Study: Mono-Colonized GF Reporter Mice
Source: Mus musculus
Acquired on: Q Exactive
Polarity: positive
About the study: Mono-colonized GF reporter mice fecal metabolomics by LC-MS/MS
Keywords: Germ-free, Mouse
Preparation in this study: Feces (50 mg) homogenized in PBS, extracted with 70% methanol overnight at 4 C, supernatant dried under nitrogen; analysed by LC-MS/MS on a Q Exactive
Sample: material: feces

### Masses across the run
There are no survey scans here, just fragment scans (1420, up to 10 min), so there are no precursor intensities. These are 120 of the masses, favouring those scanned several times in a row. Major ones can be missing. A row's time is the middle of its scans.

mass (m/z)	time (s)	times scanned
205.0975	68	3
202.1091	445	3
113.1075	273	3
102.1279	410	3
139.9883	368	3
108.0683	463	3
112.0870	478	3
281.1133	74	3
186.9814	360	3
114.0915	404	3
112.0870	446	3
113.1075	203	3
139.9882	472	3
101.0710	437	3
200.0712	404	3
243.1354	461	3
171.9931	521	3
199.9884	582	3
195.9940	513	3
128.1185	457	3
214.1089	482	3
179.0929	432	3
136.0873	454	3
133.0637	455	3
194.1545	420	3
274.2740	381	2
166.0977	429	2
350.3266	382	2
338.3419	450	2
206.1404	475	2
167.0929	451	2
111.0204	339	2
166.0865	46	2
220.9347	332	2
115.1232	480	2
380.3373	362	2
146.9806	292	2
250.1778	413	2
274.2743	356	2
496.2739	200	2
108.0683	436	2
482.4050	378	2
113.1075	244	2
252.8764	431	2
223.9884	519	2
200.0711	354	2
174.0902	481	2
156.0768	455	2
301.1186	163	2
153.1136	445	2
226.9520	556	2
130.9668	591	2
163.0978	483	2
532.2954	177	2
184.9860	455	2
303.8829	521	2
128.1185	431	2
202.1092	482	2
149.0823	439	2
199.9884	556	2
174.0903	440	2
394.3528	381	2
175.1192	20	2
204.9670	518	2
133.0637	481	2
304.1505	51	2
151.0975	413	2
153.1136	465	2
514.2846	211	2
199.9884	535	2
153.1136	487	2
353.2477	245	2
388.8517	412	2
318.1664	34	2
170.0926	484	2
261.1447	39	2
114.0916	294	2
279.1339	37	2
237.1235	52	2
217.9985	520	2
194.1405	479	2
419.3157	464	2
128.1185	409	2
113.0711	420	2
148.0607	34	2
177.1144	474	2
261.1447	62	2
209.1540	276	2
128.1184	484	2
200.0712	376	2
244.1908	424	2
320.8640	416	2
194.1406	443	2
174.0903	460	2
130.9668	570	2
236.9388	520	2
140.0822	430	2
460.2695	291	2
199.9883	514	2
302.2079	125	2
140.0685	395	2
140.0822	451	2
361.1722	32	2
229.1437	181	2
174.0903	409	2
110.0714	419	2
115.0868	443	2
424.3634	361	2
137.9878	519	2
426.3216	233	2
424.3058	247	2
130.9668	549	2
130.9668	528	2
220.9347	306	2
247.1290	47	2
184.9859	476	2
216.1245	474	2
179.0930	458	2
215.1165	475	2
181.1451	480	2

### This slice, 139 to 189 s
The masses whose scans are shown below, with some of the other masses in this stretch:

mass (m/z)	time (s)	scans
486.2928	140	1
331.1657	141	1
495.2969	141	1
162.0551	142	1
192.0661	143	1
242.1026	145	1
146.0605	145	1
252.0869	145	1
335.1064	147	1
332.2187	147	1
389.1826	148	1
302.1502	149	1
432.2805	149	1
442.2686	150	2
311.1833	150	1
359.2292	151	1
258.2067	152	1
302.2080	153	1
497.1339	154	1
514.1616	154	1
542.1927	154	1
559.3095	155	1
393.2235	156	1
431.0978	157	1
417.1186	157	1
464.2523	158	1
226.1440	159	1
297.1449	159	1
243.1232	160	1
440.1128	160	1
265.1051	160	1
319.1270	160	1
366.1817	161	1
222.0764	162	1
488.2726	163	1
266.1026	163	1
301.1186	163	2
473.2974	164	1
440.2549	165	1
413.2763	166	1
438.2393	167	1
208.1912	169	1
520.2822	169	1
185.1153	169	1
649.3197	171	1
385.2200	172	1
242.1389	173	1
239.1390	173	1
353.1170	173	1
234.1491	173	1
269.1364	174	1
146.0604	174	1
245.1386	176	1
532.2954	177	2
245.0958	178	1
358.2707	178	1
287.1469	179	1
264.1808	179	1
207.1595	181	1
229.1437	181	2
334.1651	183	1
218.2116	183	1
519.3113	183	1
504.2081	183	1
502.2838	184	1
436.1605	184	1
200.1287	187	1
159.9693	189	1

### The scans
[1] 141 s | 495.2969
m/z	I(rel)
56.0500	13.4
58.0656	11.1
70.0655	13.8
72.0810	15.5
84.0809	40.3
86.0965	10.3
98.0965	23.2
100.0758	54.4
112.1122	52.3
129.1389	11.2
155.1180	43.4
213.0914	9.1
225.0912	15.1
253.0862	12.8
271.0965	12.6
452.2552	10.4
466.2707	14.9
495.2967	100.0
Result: Ion C28H39N4O4+, likely [M+H]+ of C28H38N4O4; structure open. Estimated probability 0.94. Likely class: Macrolactams.
Fragment ions:
495.2967 precursor
466.2707 C27H36N3O4+
452.2552 C26H34N3O4+
271.0965 C16H15O4+
253.0862 C16H13O3+
225.0912 C15H13O2+
213.0914 C14H13O2+
155.1180 C8H15N2O+
129.1389 C7H17N2+
112.1122 C7H14N+
100.0758 C5H10NO+
98.0965 C6H12N+
86.0965 C5H12N+
84.0809 C5H10N+
72.0810 C4H10N+
70.0655 C4H8N+
58.0656 C3H8N+
56.0500 C3H6N+
Structure candidates for C28H38N4O4 [M+H]+, most likely first:
O=C1CC2NCCCNCCCCN(CCCN1)C(=O)CCc1ccc(O)c(c1)Oc1ccc2cc1 (in silico), p=0.17
O=C1CC2NCCCNCCCCN(CCCN1)C(=O)C(Cc1ccc(O)cc1)c1cc2ccc1O (in silico), p=0.03
none of these, p=0.80

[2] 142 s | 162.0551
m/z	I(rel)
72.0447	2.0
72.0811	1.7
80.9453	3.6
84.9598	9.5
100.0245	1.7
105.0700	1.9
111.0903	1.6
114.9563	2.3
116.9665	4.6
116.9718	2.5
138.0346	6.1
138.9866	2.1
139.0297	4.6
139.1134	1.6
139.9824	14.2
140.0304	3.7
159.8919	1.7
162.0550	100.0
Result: Ion formula probably C9H8NO2+.

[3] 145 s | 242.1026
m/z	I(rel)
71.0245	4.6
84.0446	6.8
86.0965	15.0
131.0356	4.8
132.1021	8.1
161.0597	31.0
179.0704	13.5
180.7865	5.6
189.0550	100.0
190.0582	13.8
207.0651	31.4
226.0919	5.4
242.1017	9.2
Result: Ion formula C11H16NO5+; adduct and structure open. Estimated probability 1.00.
Fragment ions:
242.1017 precursor
207.0651 C11H11O4+
189.0550 C11H9O3+
179.0704 C10H11O3+
161.0597 C10H9O2+

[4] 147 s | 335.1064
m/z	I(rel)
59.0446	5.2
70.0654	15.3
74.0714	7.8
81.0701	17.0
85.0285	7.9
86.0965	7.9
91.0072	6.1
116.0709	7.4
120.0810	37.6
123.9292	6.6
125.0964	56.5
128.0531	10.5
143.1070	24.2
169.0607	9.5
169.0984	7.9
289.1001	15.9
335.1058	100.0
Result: Ion C16H19N2O4S+, likely [M+H]+ of C16H18N2O4S; structure open. Estimated probability 0.71.
Fragment ions:
335.1058 precursor
289.1001 C15H17N2O2S+
169.0984 C8H13N2O2+
169.0607 C7H9N2O3+
143.1070 C8H15O2+
128.0531 C6H10NS+
125.0964 C8H13O+
120.0810 C8H10N+
116.0709 C5H10NO2+
86.0965 C5H12N+
85.0285 C4H5O2+
81.0701 C6H9+
70.0654 C4H8N+

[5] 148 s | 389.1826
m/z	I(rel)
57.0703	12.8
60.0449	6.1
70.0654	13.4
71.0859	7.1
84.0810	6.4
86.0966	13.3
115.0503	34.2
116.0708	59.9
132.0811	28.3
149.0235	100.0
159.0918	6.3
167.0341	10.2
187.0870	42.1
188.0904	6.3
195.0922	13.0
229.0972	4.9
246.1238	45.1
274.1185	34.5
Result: Likely NC(CO)C(=O)NC(Cc1c[nH]c2ccccc12)C(=O)N1CCCC1C(=O)O or a close isomer (C19H24N4O5, [M+H]+). Estimated probability 0.72. Likely class: Carboxylic acids and derivatives.
Fragment ions:
274.1185 C14H16N3O3+
246.1238 C13H16N3O2+
229.0972 C13H13N2O2+
195.0922 C13H11N2+
187.0870 C11H11N2O+
167.0341 C8H7O4+
159.0918 C10H11N2+
149.0235 C8H5O3+
132.0811 C9H10N+
116.0708 C5H10NO2+
115.0503 C4H7N2O2+
86.0966 C5H12N+
84.0810 C5H10N+
71.0859 C5H11+
70.0654 C4H8N+
60.0449 C2H6NO+
57.0703 C4H9+

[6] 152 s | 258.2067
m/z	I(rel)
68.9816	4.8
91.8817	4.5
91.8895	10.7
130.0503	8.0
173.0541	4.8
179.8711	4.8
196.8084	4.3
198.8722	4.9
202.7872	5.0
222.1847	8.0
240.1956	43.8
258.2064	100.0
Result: Ion formula C14H28NO3+; adduct and structure open. Estimated probability 0.92.
Fragment ions:
258.2064 precursor
240.1956 C14H26NO2+
222.1847 C14H24NO+
130.0503 C5H8NO3+
Structure candidates for C14H27NO3 [M+H]+, most likely first:
CC1NC(CCCCCCCC(=O)O)CCC1O, p=0.11
CC(C)(CCNCC1(O)CCCC1)CCC(=O)O, p=0.03
none of these, p=0.86

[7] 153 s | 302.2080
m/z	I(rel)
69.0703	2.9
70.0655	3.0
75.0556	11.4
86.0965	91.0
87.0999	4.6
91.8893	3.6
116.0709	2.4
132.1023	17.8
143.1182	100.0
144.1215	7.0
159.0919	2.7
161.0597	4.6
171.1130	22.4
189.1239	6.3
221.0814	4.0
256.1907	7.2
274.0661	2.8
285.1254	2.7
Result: Ion C14H28N3O4+, likely [M+H]+ of C14H27N3O4; structure open. Estimated probability 0.99.
Fragment ions:
189.1239 C8H17N2O3+
171.1130 C8H15N2O2+
161.0597 C10H9O2+
143.1182 C7H15N2O+
132.1023 C6H14NO2+
86.0965 C5H12N+
75.0556 C2H7N2O+
Structure candidates for C14H27N3O4 [M+H]+, most likely first:
Gly-Ile-Ile, CCC(C)C(NC(=O)C(NC(=O)CN)C(C)CC)C(=O)O, p=0.17
Gly-Leu-Ile, CCC(C)C(NC(=O)C(CC(C)C)NC(=O)CN)C(=O)O, p=0.05
Gly-Ile-Leu, CCC(C)C(NC(=O)CN)C(=O)NC(CC(C)C)C(=O)O, p=0.04
none of these, p=0.74

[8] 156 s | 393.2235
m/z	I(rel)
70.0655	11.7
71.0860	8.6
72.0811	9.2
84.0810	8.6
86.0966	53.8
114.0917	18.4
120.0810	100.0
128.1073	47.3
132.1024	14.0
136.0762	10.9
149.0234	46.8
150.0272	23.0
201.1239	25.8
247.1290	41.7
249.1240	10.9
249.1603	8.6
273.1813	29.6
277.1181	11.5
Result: Ion formula probably C17H33N2O8+. Another ion of the same compound would help confirm this. Estimated probability 0.52.
Fragment ions:
277.1181 C14H17N2O4+
273.1813 C13H25N2O4+
249.1603 C14H21N2O2+
247.1290 C10H19N2O5+
201.1239 C9H17N2O3+
149.0234 C8H5O3+
136.0762 C8H10NO+
132.1024 C6H14NO2+
128.1073 C7H14NO+
120.0810 C8H10N+
114.0917 C6H12NO+
86.0966 C5H12N+
84.0810 C5H10N+
72.0811 C4H10N+
71.0860 C5H11+
70.0655 C4H8N+

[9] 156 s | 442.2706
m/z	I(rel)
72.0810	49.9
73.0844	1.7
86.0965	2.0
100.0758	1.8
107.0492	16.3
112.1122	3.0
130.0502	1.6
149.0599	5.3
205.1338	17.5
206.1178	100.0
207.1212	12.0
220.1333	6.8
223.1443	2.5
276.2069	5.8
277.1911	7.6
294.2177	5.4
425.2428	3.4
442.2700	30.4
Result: Ion C25H36N3O4+, likely [M+H]+ of C25H35N3O4; structure open. Estimated probability 0.97. Likely class: Phenols.
Fragment ions:
442.2700 precursor
294.2177 C16H28N3O2+
277.1911 C16H25N2O2+
276.2069 C16H26N3O+
220.1333 C13H18NO2+
206.1178 C12H16NO2+
205.1338 C12H17N2O+
149.0599 C9H9O2+
107.0492 C7H7O+
72.0810 C4H10N+
Structure candidates for C25H35N3O4 [M+H]+, most likely first:
NCCCCN(CCCNC(=O)CCc1ccc(O)cc1)C(=O)CCc1ccc(O)cc1 (in silico), p=0.17
O=C(CCc1ccc(O)cc1)NCCCCNCCCNC(=O)CCc1ccc(O)cc1 (in silico), p=0.03
none of these, p=0.80

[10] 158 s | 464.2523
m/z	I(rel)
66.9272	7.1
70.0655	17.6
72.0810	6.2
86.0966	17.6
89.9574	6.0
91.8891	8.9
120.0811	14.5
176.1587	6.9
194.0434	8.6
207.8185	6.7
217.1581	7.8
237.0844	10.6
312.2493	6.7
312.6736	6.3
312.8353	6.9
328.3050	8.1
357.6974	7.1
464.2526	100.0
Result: Ion formula C25H35N3NaO4+; adduct and structure open. Another ion of the same compound would help confirm this.

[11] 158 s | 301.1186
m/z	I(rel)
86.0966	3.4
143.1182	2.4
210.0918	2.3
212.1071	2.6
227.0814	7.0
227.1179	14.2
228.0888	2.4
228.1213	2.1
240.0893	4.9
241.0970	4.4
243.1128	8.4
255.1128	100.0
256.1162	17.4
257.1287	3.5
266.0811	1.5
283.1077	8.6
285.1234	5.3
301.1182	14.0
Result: Ion C16H17N2O4+, likely [M+H]+ of C16H16N2O4; structure open. Estimated probability 0.91.
Fragment ions:
301.1182 precursor
283.1077 C16H15N2O3+
255.1128 C15H15N2O2+
243.1128 C14H15N2O2+
241.0970 C14H13N2O2+
227.1179 C14H15N2O+
227.0814 C13H11N2O2+

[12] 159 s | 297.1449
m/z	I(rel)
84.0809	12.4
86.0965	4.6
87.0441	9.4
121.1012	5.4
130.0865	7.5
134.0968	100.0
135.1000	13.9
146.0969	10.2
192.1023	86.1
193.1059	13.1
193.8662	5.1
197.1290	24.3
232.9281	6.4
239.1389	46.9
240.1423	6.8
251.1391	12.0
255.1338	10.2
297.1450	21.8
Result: Ion C14H21N2O5+, likely [M+H]+ of C14H20N2O5; structure open. Estimated probability 0.96. Likely class: Carboxylic acids and derivatives.
Fragment ions:
297.1450 precursor
255.1338 C12H19N2O4+
251.1391 C13H19N2O3+
239.1389 C12H19N2O3+
197.1290 C10H17N2O2+
192.1023 C11H14NO2+
146.0969 C10H12N+
134.0968 C9H12N+
130.0865 C6H12NO2+
121.1012 C9H13+
87.0441 C4H7O2+
86.0965 C5H12N+
84.0809 C5H10N+
Structure candidates for C14H20N2O5 [M+H]+, most likely first:
CC(=O)NC(CCCCn1cccc1C(=O)CO)C(=O)O (in silico), p=0.11
CC(=O)NC(CCCCn1c(C=O)ccc1CO)C(=O)O (in silico), p=0.03
none of these, p=0.86

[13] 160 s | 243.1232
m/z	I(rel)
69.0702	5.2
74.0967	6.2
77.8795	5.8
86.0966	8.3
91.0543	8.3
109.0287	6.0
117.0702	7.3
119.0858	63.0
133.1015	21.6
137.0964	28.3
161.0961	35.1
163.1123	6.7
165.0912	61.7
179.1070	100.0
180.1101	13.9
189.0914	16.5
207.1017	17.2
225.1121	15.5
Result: Ion C12H19O5+, likely [M+H]+ of C12H18O5; structure open. Estimated probability 0.87.
Fragment ions:
225.1121 C12H17O4+
207.1017 C12H15O3+
189.0914 C12H13O2+
179.1070 C11H15O2+
165.0912 C10H13O2+
163.1123 C11H15O+
161.0961 C11H13O+
137.0964 C9H13O+
133.1015 C10H13+
119.0858 C9H11+
117.0702 C9H9+
109.0287 C6H5O2+
91.0543 C7H7+
69.0702 C5H9+

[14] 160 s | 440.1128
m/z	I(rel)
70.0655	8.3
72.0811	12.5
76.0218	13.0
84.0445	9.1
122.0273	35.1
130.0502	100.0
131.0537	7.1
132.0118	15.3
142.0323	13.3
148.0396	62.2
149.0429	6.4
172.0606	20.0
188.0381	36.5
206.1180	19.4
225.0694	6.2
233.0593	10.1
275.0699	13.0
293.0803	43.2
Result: Ion C18H22N3O8S+, likely [M+H]+ of C18H21N3O8S; structure open. Estimated probability 0.77. Likely class: Carboxylic acids and derivatives.
Fragment ions:
293.0803 C10H17N2O6S+
275.0699 C10H15N2O5S+
206.1180 C12H16NO2+
188.0381 C7H10NO3S+
172.0606 C7H10NO4+
148.0396 C8H6NO2+
142.0323 C6H8NOS+
132.0118 C4H6NO2S+
130.0502 C5H8NO3+
122.0273 C3H8NO2S+
84.0445 C4H6NO+
76.0218 C2H6NS+
72.0811 C4H10N+
70.0655 C4H8N+
Structure candidates for C18H21N3O8S [M+H]+, most likely first:
CC(=O)NC(CCC(=O)NC(CSC(=O)c1ccccc1NC=O)C(=O)O)C(=O)O (in silico), p=0.12
none of these, p=0.88

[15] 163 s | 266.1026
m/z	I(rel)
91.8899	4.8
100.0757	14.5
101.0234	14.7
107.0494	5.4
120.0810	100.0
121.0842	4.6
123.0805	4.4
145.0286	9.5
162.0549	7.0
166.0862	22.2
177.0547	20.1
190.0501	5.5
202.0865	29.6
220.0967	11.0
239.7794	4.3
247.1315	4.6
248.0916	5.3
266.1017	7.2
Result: [M+H]+ of C13H15NO5, probably N-succinyl-phenylalanine, O=C(O)CCC(=O)NC(Cc1ccccc1)C(=O)O. Estimated probability 0.71. Likely class: Carboxylic acids and derivatives.
Fragment ions:
266.1017 precursor
248.0916 C13H14NO4+
220.0967 C12H14NO3+
202.0865 C12H12NO2+
190.0501 C10H8NO3+
177.0547 C10H9O3+
166.0862 C9H12NO2+ (piece *NC(Cc1ccccc1)C(=O)O)
162.0549 C9H8NO2+
145.0286 C9H5O2+
123.0805 C8H11O+
120.0810 C8H10N+ phenylalanine immonium
107.0494 C7H7O+
101.0234 C4H5O3+ (piece *C(=O)CCC(=O)O)
100.0757 C5H10NO+
Structure candidates for C13H15NO5 [M+H]+, most likely first:
N-succinyl-phenylalanine, O=C(O)CCC(=O)NC(Cc1ccccc1)C(=O)O, p=0.71
none of these, p=0.29

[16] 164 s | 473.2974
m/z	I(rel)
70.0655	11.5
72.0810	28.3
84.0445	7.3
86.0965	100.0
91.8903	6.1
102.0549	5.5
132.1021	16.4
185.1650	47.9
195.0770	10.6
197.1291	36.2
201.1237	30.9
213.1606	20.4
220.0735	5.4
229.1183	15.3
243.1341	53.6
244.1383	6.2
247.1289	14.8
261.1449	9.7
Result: Ion C22H41N4O7+, likely [M+H]+ of C22H40N4O7; structure open. Estimated probability 0.93.
Fragment ions:
261.1449 C11H21N2O5+
247.1289 C10H19N2O5+
243.1341 C11H19N2O4+
229.1183 C10H17N2O4+
213.1606 C11H21N2O2+
201.1237 C9H17N2O3+
197.1291 C10H17N2O2+
195.0770 C9H11N2O3+
185.1650 C10H21N2O+
132.1021 C6H14NO2+
102.0549 C4H8NO2+
86.0965 C5H12N+
84.0445 C4H6NO+
72.0810 C4H10N+
70.0655 C4H8N+

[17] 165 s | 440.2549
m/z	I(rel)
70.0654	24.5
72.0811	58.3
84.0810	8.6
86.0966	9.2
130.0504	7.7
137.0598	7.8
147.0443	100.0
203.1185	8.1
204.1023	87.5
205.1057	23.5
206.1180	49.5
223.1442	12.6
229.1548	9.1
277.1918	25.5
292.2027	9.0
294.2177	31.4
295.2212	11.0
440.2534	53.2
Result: Ion C25H34N3O4+, likely [M+H]+ of C25H33N3O4; structure open. Estimated probability 0.94.
Fragment ions:
440.2534 precursor
294.2177 C16H28N3O2+
292.2027 C16H26N3O2+
277.1918 C16H25N2O2+
229.1548 C11H21N2O3+
223.1442 C12H19N2O2+
206.1180 C12H16NO2+
204.1023 C12H14NO2+
203.1185 C12H15N2O+
147.0443 C9H7O2+
137.0598 C8H9O2+
130.0504 C5H8NO3+
86.0966 C5H12N+
84.0810 C5H10N+
72.0811 C4H10N+
70.0654 C4H8N+
Structure candidates for C25H33N3O4 [M+H]+, most likely first:
O=C(C=Cc1ccc(O)cc1)NCCCCNCCCNC(=O)CCc1ccc(O)cc1 (in silico), p=0.14
none of these, p=0.86

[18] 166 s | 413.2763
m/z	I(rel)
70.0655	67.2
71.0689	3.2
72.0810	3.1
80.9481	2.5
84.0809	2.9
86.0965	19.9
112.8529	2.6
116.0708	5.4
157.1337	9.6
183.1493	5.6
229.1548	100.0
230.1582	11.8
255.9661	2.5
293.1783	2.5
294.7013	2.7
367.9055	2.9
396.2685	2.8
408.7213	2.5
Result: Ion C20H37N4O5+, likely [M+H]+ of C20H36N4O5; structure open. Estimated probability 0.97. Likely class: Polypeptides.
Fragment ions:
229.1548 C11H21N2O3+
183.1493 C10H19N2O+
157.1337 C8H17N2O+
116.0708 C5H10NO2+
86.0965 C5H12N+
70.0655 C4H8N+

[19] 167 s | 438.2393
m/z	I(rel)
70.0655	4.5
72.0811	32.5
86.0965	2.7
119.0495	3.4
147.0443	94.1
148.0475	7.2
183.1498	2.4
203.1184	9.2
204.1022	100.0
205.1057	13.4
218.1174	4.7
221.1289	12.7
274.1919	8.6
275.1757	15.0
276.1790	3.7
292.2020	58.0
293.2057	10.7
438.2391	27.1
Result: Formula C25H31N3O4, ion [M+H]+. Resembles Dicoumaroyl Spermidine (O=C(C=Cc1ccc(O)cc1)NCCCCNCCCNC(=O)C=Cc1ccc(O)cc1) but not peak for peak; possibly an isomer. Compound class: Benzenoids / Benzene and substituted derivatives.
Fragment ions:
438.2391 precursor
292.2020 C16H26N3O2+
275.1757 C16H23N2O2+
274.1919 C16H24N3O+
221.1289 C12H17N2O2+
204.1022 C12H14NO2+
203.1184 C12H15N2O+
147.0443 C9H7O2+
119.0495 C8H7O+
72.0811 C4H10N+

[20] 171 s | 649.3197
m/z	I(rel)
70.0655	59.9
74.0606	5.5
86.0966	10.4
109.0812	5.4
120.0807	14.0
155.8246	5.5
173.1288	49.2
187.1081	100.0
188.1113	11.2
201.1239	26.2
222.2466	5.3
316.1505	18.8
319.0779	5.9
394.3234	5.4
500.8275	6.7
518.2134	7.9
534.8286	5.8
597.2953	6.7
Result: Ion C30H45N6O10+, likely [M+H]+ of C30H44N6O10; structure open. Estimated probability 0.92. Likely class: Polypeptides.
Fragment ions:
518.2134 C25H32N3O9+
319.0779 C11H15N2O9+
316.1505 C13H22N3O6+
201.1239 C9H17N2O3+
187.1081 C8H15N2O3+
173.1288 C8H17N2O2+
120.0807 C8H10N+
86.0966 C5H12N+
74.0606 C3H8NO+
70.0655 C4H8N+
Structure candidates for C30H44N6O10 [M+H]+, most likely first:
CC(C)CC(NC(=O)C(N)CO)C(=O)NC(CC(=O)O)C(=O)NC(Cc1ccccc1)C(=O)N1CCCC1C(=O)NC(C)C(=O)O (in silico), p=0.17
none of these, p=0.83

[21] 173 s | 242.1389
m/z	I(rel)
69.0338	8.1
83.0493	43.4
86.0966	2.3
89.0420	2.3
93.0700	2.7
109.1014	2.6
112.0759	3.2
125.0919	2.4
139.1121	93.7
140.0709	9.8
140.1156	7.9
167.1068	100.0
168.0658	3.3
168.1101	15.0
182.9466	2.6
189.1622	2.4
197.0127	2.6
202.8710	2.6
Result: Ion formula C12H20NO4+; adduct and structure open. Estimated probability 1.00. Likely class: Carboxylic acids and derivatives.
Fragment ions:
167.1068 C10H15O2+
140.0709 C7H10NO2+
139.1121 C9H15O+
83.0493 C5H7O+
69.0338 C4H5O+

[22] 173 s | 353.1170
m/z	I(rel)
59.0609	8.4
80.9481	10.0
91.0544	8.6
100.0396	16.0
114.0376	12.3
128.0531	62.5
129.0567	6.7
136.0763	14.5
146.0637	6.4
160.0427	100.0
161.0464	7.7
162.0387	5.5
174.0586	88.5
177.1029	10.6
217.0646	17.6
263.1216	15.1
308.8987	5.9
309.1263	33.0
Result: [M+H]+ of C16H20N2O5S; best candidate, uncertain: Benzylpenicilloic acid, CC1(C)SC(C(NC(=O)Cc2ccccc2)C(=O)O)NC1C(=O)O. Estimated probability 0.67. Likely class: Carboxylic acids and derivatives.
Fragment ions:
309.1263 C15H21N2O3S+
263.1216 C14H19N2OS+
217.0646 C8H13N2O3S+
177.1029 C10H13N2O+
174.0586 C7H12NO2S+
160.0427 C6H10NO2S+
146.0637 C6H12NOS+
136.0763 C8H10NO+
128.0531 C6H10NS+
114.0376 C5H8NS+
100.0396 C4H6NO2+
91.0544 C7H7+
59.0609 C2H7N2+
Structure candidates for C16H20N2O5S [M+H]+, most likely first:
Benzylpenicilloic acid, CC1(C)SC(C(NC(=O)Cc2ccccc2)C(=O)O)NC1C(=O)O, p=0.67
CC1(C)C(C(=O)O)N2C(=O)C(NC(=O)Cc3ccccc3)C2[SH]1O, p=0.07
none of these, p=0.26

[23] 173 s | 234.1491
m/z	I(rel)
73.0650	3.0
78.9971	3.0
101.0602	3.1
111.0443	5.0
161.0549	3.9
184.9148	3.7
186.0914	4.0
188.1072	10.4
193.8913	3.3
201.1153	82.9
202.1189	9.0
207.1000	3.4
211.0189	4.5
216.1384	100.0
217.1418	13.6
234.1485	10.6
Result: Ion formula C14H20NO2+; adduct and structure open. Estimated probability 1.00. Likely class: Indoles and derivatives.
Fragment ions:
234.1485 precursor
216.1384 C14H18NO+
201.1153 C13H15NO+•
188.1072 C12H14NO+
186.0914 C12H12NO+
111.0443 C6H7O2+

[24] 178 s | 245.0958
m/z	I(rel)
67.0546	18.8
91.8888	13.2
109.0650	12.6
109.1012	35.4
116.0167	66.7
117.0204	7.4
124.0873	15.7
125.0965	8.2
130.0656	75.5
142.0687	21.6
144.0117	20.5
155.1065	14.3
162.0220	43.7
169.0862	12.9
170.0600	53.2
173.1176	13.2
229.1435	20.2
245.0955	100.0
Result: Ion C10H17N2O3S+, likely [M+H]+ of C10H16N2O3S; structure open. Estimated probability 0.81. Likely class: Carboxylic acids and derivatives. This scan alone may not settle the call.
Fragment ions:
245.0955 precursor
173.1176 C9H17O3+
169.0862 C9H13O3+
162.0220 C5H8NO3S+
155.1065 C9H15O2+
144.0117 C5H6NO2S+
142.0687 C7H12NS+
130.0656 C9H8N+
125.0965 C8H13O+
116.0167 C4H6NOS+
109.1012 C8H13+
109.0650 C7H9O+
67.0546 C5H7+

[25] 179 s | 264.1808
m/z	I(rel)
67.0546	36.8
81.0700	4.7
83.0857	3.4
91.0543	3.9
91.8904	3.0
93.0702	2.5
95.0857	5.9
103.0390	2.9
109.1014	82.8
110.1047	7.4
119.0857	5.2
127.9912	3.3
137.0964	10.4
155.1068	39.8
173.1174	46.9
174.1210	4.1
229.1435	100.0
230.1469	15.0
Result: A weak lead: MG 9:1;O, C12H22O5, [M+NH4]+. Estimated probability 0.56.
Fragment ions:
229.1435 C12H21O4+
173.1174 C9H17O3+
155.1068 C9H15O2+
137.0964 C9H13O+
119.0857 C9H11+
109.1014 C8H13+
95.0857 C7H11+
81.0700 C6H9+
67.0546 C5H7+

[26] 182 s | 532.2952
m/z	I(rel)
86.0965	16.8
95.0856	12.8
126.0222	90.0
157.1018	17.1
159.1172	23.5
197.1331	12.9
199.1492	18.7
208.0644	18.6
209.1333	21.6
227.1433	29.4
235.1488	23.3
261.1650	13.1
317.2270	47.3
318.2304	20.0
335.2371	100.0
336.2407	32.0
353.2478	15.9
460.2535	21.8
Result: Ion C26H46NO8S+, likely [M+H]+ of C26H45NO8S; structure open. Estimated probability 0.93. Likely class: Steroids and steroid derivatives.
Fragment ions:
460.2535 C26H38NO4S+
353.2478 C24H33O2+
335.2371 C24H31O+
317.2270 C24H29+
261.1650 C20H21+
235.1488 C18H19+
227.1433 C16H19O+
209.1333 C16H17+
208.0644 C7H14NO4S+
199.1492 C15H19+
197.1331 C15H17+
159.1172 C12H15+
157.1018 C12H13+
126.0222 C2H8NO3S+
95.0856 C7H11+
86.0965 C5H12N+
Structure candidates for C26H45NO8S [M+H]+, most likely first:
CC(CCC(=O)NCCS(=O)(=O)O)C1CCC2(O)C3C(O)CC4CC(O)CC(O)C4(C)C3CCC12C, p=0.04
CC(CCC(=O)NCCS(=O)(=O)O)C1CCC2C3C(O)C(O)C4CC(O)CCC4(C)C3CC(O)C12C (in silico), p=0.03
CC(CCC(=O)NCCS(=O)(=O)O)C1CCC2C3C(O)CC4CC(O)CC(O)C4(C)C3CC(O)C12C (in silico), p=0.03
none of these, p=0.90

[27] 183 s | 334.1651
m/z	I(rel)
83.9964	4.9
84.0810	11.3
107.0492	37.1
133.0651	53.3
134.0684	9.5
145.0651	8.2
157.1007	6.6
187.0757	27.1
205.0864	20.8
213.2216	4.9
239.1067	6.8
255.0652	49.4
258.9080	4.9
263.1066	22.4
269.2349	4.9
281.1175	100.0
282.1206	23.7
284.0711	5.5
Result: Ion C18H24NO5+, likely [M+NH4]+ of C18H20O5; structure open. Estimated probability 0.94.
Fragment ions:
281.1175 C18H17O3+
263.1066 C18H15O2+
239.1067 C16H15O2+
205.0864 C12H13O3+
187.0757 C12H11O2+
157.1007 C12H13+
145.0651 C10H9O+
133.0651 C9H9O+
107.0492 C7H7O+

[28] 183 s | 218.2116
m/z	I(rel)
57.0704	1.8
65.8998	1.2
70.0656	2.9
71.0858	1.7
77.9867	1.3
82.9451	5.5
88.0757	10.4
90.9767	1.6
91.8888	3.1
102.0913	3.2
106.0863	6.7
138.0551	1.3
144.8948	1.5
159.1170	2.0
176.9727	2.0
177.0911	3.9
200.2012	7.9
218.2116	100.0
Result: Ion formula C12H28NO2+; adduct and structure open. Estimated probability 0.98.
Fragment ions:
218.2116 precursor
200.2012 C12H26NO+
71.0858 C5H11+
57.0704 C4H9+

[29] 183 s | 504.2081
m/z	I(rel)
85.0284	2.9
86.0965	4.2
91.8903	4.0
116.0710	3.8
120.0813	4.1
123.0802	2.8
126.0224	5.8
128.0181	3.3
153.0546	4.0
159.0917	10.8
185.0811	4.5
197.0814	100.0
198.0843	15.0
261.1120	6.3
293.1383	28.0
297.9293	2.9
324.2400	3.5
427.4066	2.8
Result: Ion C22H34NO12+, likely [M+NH4]+ of C22H30O12; structure open. Estimated probability 0.95.
Fragment ions:
293.1383 C16H21O5+
261.1120 C15H17O4+
197.0814 C10H13O4+
185.0811 C9H13O4+
153.0546 C8H9O3+

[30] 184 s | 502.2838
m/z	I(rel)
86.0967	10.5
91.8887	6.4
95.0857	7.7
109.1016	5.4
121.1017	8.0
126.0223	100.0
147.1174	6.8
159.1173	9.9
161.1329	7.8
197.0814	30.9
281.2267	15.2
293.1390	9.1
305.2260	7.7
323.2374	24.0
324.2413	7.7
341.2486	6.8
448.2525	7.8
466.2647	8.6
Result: Ion C25H44NO7S+, likely [M+H]+ of C25H43NO7S; structure open. Estimated probability 0.95. Likely class: Steroids and steroid derivatives.
Fragment ions:
448.2525 C25H38NO4S+
341.2486 C23H33O2+
323.2374 C23H31O+
305.2260 C23H29+
293.1390 C16H21O5+
197.0814 C10H13O4+
161.1329 C12H17+
159.1173 C12H15+
147.1174 C11H15+
126.0223 C2H8NO3S+
121.1017 C9H13+
109.1016 C8H13+
95.0857 C7H11+
86.0967 C5H12N+
Structure candidates for C25H43NO7S [M+H]+, most likely first:
CC(CC(=O)NCCS(=O)(=O)O)C1CCC2C3C(O)C(O)C4CC(O)CCC4(C)C3CCC12C (in silico), p=0.15
none of these, p=0.85

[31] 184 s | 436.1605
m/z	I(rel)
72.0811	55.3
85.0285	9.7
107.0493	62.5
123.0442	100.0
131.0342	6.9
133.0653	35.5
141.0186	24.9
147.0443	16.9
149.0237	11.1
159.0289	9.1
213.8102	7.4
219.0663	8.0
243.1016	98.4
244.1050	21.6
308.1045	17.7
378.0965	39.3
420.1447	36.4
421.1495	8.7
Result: Ion formula C21H26NO9+; adduct and structure open. Estimated probability 1.00. Likely class: Isoflavonoids.
Fragment ions:
308.1045 C19H16O4+•
243.1016 C15H15O3+
219.0663 C12H11O4+
159.0289 C6H7O5+
149.0237 C8H5O3+
147.0443 C9H7O2+
141.0186 C6H5O4+
133.0653 C9H9O+
131.0342 C5H7O4+
123.0442 C7H7O2+
107.0493 C7H7O+
85.0285 C4H5O2+

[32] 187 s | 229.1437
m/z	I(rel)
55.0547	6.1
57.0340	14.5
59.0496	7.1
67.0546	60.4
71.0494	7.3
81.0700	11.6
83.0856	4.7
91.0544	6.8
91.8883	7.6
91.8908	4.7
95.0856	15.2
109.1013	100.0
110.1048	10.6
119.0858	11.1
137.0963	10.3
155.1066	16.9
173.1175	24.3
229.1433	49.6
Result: Appears at about the same time as scan 25, and together they fit one molecule, C12H22O5, as [M+NH4]+ there and [M+H-H2O]+ here. That would make the ion C12H21O4+.
Fragment ions:
229.1433 precursor
173.1175 C9H17O3+
155.1066 C9H15O2+
137.0963 C9H13O+
119.0858 C9H11+
109.1013 C8H13+
95.0856 C7H11+
91.0544 C7H7+
83.0856 C6H11+
81.0700 C6H9+
71.0494 C4H7O+
67.0546 C5H7+
59.0496 C3H7O+
57.0340 C3H5O+
55.0547 C4H7+

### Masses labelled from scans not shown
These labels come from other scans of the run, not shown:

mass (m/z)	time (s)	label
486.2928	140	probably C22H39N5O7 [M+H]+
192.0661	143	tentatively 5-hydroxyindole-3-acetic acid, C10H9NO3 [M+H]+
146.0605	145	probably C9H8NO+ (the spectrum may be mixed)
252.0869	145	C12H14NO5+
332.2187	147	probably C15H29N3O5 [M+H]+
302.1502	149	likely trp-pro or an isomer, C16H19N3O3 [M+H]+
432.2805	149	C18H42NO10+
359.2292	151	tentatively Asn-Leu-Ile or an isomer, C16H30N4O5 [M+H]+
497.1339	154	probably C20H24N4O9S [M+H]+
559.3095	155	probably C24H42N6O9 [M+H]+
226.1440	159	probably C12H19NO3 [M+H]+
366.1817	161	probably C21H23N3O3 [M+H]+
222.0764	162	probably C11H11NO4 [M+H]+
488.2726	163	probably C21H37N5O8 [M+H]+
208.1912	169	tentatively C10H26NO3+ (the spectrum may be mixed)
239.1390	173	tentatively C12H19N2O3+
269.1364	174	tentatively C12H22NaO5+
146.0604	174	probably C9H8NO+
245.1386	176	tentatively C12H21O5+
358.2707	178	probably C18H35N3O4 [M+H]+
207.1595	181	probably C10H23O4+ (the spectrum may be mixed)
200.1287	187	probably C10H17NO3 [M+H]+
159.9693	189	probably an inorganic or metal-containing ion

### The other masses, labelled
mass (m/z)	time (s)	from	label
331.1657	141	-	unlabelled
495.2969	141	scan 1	probably C28H38N4O4 [M+H]+
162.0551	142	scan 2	tentatively C9H8NO2+
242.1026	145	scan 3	C11H16NO5+
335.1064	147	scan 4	probably C16H18N2O4S [M+H]+
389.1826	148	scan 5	likely NC(CO)C(=O)NC(Cc1c[nH]c2ccccc12)C(=O)N1CCCC1C(=O)O or an isomer, C19H24N4O5 [M+H]+
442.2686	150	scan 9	probably C25H35N3O4 [M+H]+
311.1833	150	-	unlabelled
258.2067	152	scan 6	C14H28NO3+
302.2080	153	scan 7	probably C14H27N3O4 [M+H]+
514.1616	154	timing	probably [M+NH4]+ of the molecule that gives 497.1339 (C20H24N4O9S)
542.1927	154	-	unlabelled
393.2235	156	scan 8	tentatively C17H33N2O8+
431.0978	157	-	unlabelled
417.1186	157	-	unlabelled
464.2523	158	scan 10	probably C25H35N3NaO4+
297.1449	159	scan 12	probably C14H20N2O5 [M+H]+
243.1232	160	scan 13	probably C12H18O5 [M+H]+
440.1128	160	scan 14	probably C18H21N3O8S [M+H]+
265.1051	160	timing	probably [M+Na]+ of the molecule that gives 243.1232 (C12H18O5)
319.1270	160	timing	probably [M+Na]+ of the molecule that gives 297.1449 (C14H20N2O5)
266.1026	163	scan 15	likely N-succinyl-phenylalanine, C13H15NO5 [M+H]+
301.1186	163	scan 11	probably C16H16N2O4 [M+H]+
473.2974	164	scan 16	probably C22H40N4O7 [M+H]+
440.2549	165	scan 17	probably C25H33N3O4 [M+H]+
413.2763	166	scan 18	probably C20H36N4O5 [M+H]+
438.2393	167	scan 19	tentatively Dicoumaroyl Spermidine or an isomer, C25H31N3O4 [M+H]+
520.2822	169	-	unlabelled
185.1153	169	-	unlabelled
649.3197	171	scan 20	probably C30H44N6O10 [M+H]+
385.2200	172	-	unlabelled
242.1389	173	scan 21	C12H20NO4+
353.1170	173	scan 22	tentatively Benzylpenicilloic acid, C16H20N2O5S [M+H]+
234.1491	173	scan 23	C14H20NO2+
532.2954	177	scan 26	probably C26H45NO8S [M+H]+
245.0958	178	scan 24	probably C10H16N2O3S [M+H]+
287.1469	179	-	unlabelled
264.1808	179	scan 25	tentatively MG 9:1;O, C12H22O5 [M+NH4]+
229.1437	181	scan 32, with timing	probably [M+H-H2O]+ of the molecule that gives 264.1808 (tentatively MG 9:1;O)
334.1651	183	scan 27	probably C18H20O5 [M+NH4]+
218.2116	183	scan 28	C12H28NO2+
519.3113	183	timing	probably [M+NH4]+ of the molecule that gives 502.2838 (C25H43NO7S)
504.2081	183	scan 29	probably C22H30O12 [M+NH4]+
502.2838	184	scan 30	probably C25H43NO7S [M+H]+
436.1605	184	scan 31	C21H26NO9+

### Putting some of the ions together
- At 154 s, 2 masses probably come from one molecule, C20H24N4O9S: 497.1339 [M+H]+ and 514.1616 [M+NH4]+.
- At 159 s, 2 masses probably come from one molecule, C14H20N2O5: 297.1449 [M+H]+ and 319.1270 [M+Na]+.
- At 160 s, 2 masses probably come from one molecule, C12H18O5: 243.1232 [M+H]+ and 265.1051 [M+Na]+.
- At 179 s, 2 masses probably come from one molecule, tentatively MG 9:1;O (C12H22O5): 264.1808 [M+NH4]+ and 229.1437 [M+H-H2O]+.
- At 184 s, 2 masses probably come from one molecule, C25H43NO7S: 502.2838 [M+H]+ and 519.3113 [M+NH4]+.